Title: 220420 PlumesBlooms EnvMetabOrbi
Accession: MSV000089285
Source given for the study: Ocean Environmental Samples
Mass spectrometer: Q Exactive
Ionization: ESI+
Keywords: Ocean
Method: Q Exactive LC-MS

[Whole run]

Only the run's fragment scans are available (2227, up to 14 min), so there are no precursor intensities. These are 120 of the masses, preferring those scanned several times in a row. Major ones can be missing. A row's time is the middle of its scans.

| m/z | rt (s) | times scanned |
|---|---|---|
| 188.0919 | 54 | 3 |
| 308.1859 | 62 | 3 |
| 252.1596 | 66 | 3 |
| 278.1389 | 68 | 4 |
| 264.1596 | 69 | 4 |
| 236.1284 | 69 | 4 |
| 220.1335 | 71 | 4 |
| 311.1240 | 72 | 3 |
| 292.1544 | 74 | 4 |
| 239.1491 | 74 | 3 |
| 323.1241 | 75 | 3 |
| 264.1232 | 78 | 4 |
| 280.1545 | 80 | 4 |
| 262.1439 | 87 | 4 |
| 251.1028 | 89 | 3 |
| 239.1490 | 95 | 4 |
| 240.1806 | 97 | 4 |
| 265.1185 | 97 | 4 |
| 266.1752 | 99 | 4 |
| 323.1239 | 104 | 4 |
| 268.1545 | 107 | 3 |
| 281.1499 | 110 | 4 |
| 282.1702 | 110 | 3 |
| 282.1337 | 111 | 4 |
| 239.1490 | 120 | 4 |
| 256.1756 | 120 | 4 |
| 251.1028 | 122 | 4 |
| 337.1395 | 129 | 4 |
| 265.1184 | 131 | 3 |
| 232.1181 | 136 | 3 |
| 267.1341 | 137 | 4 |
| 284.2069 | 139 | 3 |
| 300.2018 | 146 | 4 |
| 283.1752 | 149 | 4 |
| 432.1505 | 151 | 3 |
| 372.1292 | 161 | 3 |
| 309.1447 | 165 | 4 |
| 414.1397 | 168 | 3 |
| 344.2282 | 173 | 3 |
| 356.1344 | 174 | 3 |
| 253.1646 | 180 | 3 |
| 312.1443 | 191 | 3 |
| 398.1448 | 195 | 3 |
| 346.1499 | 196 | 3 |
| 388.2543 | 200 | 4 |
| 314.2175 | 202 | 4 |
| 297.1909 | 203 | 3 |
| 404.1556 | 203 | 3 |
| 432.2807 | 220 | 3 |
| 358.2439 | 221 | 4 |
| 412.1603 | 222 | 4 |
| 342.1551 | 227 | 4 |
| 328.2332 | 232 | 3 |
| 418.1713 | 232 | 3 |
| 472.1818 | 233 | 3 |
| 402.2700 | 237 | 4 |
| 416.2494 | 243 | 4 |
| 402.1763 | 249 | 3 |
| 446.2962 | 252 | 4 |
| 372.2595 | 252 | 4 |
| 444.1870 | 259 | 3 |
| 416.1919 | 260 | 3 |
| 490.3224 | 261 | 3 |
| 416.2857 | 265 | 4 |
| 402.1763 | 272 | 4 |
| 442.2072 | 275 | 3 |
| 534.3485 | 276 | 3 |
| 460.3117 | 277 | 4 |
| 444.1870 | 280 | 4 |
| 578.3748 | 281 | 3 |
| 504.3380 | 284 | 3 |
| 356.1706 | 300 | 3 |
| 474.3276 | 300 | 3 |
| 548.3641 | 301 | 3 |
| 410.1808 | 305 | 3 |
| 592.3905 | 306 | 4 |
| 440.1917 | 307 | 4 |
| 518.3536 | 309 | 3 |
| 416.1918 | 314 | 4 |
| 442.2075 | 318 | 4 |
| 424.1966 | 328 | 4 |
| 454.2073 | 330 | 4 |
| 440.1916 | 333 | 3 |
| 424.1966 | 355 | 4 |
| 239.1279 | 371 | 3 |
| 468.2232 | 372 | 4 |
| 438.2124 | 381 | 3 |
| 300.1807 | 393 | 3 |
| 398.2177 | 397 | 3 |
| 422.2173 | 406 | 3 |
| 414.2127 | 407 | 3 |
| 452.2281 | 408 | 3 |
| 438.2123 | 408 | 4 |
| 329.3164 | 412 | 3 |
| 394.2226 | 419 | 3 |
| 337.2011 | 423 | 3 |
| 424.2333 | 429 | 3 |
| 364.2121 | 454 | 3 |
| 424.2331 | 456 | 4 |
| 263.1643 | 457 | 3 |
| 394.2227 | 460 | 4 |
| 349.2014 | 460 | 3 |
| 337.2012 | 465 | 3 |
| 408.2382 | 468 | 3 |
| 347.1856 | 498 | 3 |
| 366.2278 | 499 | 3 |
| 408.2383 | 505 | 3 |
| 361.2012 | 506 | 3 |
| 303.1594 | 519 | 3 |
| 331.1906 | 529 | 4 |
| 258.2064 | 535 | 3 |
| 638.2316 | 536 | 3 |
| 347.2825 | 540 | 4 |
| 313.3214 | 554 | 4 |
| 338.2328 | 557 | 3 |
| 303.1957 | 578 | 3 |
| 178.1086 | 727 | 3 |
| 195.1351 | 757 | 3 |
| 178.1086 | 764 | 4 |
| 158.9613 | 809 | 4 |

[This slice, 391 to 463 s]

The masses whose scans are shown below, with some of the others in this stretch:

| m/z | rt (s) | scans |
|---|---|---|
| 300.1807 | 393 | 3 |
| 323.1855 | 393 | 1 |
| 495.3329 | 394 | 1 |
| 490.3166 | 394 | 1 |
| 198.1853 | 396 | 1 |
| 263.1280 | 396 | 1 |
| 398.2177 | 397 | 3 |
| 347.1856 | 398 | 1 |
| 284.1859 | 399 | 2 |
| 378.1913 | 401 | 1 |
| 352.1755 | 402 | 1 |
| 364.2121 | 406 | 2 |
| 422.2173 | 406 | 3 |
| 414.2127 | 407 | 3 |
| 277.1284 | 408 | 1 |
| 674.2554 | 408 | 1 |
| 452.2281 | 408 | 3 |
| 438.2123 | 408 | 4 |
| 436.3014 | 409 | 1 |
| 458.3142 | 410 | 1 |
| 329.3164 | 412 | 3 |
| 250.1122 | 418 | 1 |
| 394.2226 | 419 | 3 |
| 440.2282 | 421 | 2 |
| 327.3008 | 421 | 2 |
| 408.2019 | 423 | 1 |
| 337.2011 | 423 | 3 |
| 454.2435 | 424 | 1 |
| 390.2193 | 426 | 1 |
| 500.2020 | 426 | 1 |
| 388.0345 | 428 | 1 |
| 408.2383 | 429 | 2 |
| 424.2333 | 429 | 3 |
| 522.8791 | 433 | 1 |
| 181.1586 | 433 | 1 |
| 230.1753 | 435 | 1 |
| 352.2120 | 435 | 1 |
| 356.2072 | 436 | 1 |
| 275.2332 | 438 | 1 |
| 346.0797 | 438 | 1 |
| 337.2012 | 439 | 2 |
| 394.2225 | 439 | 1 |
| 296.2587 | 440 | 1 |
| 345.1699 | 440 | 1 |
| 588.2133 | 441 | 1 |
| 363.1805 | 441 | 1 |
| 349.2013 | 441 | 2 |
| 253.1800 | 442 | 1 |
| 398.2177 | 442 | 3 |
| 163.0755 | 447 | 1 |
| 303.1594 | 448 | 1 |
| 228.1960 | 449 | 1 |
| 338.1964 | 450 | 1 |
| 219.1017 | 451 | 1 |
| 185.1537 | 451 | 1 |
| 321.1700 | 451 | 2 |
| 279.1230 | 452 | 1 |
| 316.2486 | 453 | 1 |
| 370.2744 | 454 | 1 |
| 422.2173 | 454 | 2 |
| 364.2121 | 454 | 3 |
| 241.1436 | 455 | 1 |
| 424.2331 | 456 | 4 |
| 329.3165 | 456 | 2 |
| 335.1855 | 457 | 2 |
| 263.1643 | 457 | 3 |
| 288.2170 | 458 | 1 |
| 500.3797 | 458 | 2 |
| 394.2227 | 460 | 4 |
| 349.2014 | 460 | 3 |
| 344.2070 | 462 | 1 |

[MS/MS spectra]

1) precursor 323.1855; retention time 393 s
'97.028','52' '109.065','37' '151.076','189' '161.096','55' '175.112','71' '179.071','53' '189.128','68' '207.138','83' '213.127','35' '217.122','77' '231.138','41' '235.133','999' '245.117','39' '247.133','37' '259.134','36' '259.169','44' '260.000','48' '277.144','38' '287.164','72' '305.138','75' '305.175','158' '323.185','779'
Ion formula C18H27O5+; adduct and structure open.

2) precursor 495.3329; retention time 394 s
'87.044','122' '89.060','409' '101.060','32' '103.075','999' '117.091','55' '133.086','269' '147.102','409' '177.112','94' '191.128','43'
Formula candidates: C28H47O7+, score 0.26. By mass alone: 147.102 C7H15O3+, 133.086 C6H13O3+, 103.075 C5H11O2+, 89.060 C4H9O2+, 87.044 C4H7O2+.

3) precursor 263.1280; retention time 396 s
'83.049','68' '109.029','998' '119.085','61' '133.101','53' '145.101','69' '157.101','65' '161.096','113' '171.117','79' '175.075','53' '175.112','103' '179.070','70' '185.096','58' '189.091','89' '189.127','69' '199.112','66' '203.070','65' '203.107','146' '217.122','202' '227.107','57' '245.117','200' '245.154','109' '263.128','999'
Ion formula C15H19O4+; adduct and structure open.

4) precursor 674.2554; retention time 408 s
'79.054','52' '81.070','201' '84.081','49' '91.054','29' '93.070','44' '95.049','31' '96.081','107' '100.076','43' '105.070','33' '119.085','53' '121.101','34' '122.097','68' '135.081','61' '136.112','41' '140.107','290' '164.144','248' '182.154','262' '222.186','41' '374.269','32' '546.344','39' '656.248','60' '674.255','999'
Formula candidates: C32H40N3O13+, score 0.42. By mass alone: 164.144 C11H18N+, 140.107 C8H14NO+, 122.097 C8H12N+, 96.081 C6H10N+, 81.070 C6H9+.

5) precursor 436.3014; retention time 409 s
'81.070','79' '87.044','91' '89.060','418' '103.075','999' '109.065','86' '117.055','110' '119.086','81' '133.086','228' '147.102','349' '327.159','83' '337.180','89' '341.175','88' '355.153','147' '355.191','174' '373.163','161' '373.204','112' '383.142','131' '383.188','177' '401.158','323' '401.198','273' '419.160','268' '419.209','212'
By mass alone: 147.102 C7H15O3+, 133.086 C6H13O3+, 117.055 C5H9O3+, 103.075 C5H11O2+, 89.060 C4H9O2+.

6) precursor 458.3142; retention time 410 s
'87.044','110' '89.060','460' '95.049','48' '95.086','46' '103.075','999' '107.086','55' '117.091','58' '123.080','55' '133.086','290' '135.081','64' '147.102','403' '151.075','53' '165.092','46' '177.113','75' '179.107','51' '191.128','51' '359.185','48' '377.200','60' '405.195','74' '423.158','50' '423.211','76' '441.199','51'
By mass alone: 147.102 C7H15O3+, 133.086 C6H13O3+, 103.075 C5H11O2+, 89.060 C4H9O2+, 87.044 C4H7O2+.

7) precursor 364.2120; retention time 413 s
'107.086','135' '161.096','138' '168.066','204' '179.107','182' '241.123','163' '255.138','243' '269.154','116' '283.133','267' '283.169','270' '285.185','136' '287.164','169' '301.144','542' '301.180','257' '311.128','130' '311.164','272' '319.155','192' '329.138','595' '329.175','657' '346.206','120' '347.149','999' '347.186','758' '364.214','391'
Peaks explained: 347.186 C20H27O5+, 329.175 C20H25O4+, 301.144 C18H21O4+. Ion formula C20H30NO5+; adduct and structure open.

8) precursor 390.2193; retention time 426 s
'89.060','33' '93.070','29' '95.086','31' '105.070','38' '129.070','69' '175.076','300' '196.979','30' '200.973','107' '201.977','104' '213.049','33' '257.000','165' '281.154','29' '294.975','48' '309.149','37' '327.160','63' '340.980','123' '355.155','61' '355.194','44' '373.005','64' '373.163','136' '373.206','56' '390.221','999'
By mass alone: 129.070 C10H9+, 105.070 C8H9+, 95.086 C7H11+, 93.070 C7H9+, 89.060 C4H9O2+.

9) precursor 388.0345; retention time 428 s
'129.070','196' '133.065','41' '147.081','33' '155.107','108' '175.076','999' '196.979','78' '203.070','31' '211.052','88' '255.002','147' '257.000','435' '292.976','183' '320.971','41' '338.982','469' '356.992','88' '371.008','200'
Losses from the precursor: NH3 to 371.008. By mass alone: 155.107 C9H15O2+, 129.070 C10H9+.

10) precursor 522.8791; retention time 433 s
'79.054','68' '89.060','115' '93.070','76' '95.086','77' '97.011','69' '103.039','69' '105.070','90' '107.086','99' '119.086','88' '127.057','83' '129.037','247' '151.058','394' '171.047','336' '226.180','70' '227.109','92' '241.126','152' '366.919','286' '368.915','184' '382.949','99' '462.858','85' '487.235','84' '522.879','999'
Losses from the precursor: C2H4O2 to 462.858. By mass alone: 119.086 C9H11+, 107.086 C8H11+, 105.070 C8H9+, 95.086 C7H11+, 89.060 C4H9O2+.

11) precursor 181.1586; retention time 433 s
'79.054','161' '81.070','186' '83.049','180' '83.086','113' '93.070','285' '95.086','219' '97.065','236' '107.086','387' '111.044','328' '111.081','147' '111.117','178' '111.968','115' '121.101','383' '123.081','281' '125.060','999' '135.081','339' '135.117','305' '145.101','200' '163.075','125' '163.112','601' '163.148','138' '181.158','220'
Ion formula C12H21O+; adduct and structure open.

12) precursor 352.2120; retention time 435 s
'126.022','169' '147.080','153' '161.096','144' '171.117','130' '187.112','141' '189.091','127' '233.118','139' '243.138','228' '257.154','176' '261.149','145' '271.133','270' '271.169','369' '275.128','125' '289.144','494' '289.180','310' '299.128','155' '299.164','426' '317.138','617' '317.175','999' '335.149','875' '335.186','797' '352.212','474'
Fragment formulas: 335.186 C19H27O5+, 317.175 C19H25O4+. C19H30NO5+; most likely C19H26O5 as [M+NH4]+. No structure assigned.

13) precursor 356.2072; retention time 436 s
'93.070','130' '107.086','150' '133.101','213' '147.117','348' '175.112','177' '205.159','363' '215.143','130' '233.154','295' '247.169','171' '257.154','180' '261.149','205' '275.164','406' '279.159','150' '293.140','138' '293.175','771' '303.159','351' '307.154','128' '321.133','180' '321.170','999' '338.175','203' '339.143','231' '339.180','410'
Fragment formulas: 339.180 C18H27O6+, 321.170 C18H25O5+, 293.175 C17H25O4+. C18H30NO6+; most likely C18H26O6 as [M+NH4]+. No structure assigned.

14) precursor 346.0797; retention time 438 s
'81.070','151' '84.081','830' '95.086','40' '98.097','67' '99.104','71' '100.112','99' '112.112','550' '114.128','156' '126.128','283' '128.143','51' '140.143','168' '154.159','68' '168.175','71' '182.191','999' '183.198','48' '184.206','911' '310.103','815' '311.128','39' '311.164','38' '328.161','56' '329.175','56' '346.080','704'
Losses from the precursor: HCl to 310.103. By mass alone: 140.143 C9H18N+, 126.128 C8H16N+, 114.128 C7H16N+, 112.112 C7H14N+, 84.081 C5H10N+.

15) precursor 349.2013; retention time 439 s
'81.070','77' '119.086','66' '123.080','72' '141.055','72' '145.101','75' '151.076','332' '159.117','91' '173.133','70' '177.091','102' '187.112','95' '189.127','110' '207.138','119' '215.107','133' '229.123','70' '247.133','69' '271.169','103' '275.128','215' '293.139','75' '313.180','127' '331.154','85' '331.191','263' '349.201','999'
Ion formula C20H29O5+; adduct and structure open.

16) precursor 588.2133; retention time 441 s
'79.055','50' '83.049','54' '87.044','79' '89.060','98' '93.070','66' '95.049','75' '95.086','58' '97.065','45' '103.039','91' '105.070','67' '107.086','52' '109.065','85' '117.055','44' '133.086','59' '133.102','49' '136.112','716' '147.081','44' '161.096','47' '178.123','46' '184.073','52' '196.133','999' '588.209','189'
The ion is best explained as C22H38NO17+.

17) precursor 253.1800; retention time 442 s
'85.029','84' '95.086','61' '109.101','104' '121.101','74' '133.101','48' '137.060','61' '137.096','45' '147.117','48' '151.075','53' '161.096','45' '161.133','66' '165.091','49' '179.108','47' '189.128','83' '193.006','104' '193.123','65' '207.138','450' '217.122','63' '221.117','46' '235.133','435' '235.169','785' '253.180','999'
C15H25O3+; most likely C15H24O3 as [M+H]+. No structure assigned.

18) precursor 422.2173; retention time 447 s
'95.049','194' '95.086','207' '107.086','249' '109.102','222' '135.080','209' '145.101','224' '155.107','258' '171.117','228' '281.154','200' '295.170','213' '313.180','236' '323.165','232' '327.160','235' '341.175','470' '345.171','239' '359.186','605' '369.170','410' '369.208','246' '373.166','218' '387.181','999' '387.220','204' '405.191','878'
Fragment formulas: 405.191 C22H29O7+, 387.181 C22H27O6+. C22H32NO7+; most likely C22H28O7 as [M+NH4]+. No structure assigned.

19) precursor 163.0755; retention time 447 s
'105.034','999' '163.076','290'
C10H11O2+; most likely C10H10O2 as [M+H]+. No structure assigned.
Possible structures for C10H10O2 [M+H]+ (probability): Allyl benzoate, C=CCOC(=O)c1ccccc1: 0.16; Benzoylacetone, CC(=O)CC(=O)c1ccccc1: 0.16; 1-(7-methoxycyclohepta-1,3,4,6-tetraen-1-yl)ethanone, COC1=CC=C=CC=C1C(C)=O: 0.10; none of these: 0.58

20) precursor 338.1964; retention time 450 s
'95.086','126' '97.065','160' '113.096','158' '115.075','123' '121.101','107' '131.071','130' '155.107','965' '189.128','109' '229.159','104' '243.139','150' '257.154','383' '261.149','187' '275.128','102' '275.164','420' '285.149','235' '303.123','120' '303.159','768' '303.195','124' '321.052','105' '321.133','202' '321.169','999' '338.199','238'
C18H28NO5+; most likely C18H24O5 as [M+NH4]+. No structure assigned.

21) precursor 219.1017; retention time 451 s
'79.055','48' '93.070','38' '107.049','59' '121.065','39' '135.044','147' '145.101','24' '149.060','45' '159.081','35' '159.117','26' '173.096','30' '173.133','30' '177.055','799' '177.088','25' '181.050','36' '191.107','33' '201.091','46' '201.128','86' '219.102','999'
Ion formula C13H15O3+; adduct and structure open.

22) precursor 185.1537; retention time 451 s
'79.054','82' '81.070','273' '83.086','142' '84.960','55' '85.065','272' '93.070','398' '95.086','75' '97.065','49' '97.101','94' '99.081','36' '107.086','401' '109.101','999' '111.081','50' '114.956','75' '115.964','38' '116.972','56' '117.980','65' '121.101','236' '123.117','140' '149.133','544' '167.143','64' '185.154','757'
C11H21O2+; most likely C11H20O2 as [M+H]+. No structure assigned.

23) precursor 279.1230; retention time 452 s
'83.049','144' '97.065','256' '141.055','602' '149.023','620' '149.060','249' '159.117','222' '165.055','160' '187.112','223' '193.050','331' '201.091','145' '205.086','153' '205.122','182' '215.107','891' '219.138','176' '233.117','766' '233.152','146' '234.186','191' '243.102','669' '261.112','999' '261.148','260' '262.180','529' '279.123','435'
Ion formula C15H19O5+; adduct and structure open.

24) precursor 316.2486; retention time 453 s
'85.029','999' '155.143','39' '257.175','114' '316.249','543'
Assigned ions: 257.175 C14H25O4+, 85.029 C4H5O2+. acylcarnitine; CAR 10:0; C17H33NO4; [M+H]+. Branching and the place of the chain on the backbone are not determined.

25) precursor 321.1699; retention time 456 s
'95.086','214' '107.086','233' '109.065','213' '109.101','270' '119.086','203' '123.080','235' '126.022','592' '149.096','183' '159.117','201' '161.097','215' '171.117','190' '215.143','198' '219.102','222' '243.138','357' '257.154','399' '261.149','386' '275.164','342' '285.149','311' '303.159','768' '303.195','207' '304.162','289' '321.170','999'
C18H25O5+; most likely C18H24O5 as [M+H]+. No structure assigned.

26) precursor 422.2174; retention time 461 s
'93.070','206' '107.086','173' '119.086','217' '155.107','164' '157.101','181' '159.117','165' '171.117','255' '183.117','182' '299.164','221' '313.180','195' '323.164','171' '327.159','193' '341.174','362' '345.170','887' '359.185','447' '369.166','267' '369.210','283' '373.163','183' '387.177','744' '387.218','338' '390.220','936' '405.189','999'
C22H32NO7+; most likely C22H28O7 as [M+NH4]+. No structure assigned.

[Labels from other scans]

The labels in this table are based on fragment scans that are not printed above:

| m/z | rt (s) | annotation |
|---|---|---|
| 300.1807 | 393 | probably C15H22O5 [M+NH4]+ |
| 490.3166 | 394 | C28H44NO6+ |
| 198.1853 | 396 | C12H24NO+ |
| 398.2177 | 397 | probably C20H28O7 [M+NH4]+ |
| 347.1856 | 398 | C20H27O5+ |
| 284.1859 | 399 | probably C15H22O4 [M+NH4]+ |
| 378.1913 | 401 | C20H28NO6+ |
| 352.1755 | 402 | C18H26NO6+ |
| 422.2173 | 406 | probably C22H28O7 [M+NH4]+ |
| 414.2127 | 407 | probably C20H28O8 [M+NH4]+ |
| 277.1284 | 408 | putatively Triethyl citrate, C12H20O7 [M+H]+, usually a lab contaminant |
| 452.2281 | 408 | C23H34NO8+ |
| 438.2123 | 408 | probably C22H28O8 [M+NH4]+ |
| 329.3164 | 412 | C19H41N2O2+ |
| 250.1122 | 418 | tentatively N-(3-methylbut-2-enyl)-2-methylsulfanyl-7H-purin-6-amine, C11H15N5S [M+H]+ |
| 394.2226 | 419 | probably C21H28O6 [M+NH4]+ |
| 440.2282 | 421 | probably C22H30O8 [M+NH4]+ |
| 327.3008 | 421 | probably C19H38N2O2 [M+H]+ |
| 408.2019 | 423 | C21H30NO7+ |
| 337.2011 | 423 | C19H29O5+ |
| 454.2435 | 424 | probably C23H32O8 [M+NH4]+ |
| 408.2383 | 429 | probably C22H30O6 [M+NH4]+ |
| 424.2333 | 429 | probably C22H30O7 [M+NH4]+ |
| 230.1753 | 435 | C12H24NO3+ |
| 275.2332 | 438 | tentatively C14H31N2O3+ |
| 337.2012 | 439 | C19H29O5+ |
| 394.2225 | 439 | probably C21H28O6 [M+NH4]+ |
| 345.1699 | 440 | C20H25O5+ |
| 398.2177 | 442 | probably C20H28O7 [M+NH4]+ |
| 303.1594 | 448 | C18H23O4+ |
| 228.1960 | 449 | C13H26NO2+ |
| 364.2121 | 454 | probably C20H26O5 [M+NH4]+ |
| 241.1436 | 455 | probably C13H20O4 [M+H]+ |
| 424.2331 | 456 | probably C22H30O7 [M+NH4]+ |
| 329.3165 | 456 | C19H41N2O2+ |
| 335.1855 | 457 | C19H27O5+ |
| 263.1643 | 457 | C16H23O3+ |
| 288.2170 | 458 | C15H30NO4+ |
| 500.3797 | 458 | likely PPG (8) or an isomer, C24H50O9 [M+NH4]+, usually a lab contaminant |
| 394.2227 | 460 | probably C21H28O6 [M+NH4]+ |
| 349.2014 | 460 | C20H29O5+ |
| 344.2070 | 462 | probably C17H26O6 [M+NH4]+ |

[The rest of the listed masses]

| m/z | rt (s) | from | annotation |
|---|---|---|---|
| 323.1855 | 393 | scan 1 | C18H27O5+ |
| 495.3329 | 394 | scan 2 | unknown |
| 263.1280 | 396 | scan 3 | C15H19O4+ |
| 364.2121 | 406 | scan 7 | C20H30NO5+ |
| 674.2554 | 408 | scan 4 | unknown |
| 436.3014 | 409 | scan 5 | unknown |
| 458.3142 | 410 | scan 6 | unknown |
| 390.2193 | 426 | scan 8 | unknown |
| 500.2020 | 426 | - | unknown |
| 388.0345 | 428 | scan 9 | unknown |
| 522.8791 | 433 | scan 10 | unknown |
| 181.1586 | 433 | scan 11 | C12H21O+ |
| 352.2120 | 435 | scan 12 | probably C19H26O5 [M+NH4]+ |
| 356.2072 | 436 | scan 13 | probably C18H26O6 [M+NH4]+ |
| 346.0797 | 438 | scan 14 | unknown |
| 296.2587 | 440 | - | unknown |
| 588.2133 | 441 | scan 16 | C22H38NO17+ |
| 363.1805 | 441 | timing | probably [M+H-H2O]+ of the molecule that gives 398.2177 (C20H28O7) |
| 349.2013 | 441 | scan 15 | C20H29O5+ |
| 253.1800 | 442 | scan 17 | probably C15H24O3 [M+H]+ |
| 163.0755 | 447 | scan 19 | probably C10H10O2 [M+H]+ |
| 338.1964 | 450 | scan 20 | probably C18H24O5 [M+NH4]+ |
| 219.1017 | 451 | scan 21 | C13H15O3+ |
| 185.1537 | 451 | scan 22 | probably C11H20O2 [M+H]+ |
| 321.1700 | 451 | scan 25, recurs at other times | probably C18H24O5 [M+H]+ (perhaps background, or a peak's tail) |
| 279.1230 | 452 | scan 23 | C15H19O5+ |
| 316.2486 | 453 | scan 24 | CAR 10:0, C17H33NO4 [M+H]+ |
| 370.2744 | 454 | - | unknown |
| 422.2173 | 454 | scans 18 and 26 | probably C22H28O7 [M+NH4]+ |

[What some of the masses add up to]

- At 442 s, 2 masses probably come from one molecule, C20H28O7: 398.2177 [M+NH4]+ and 363.1805 [M+H-H2O]+.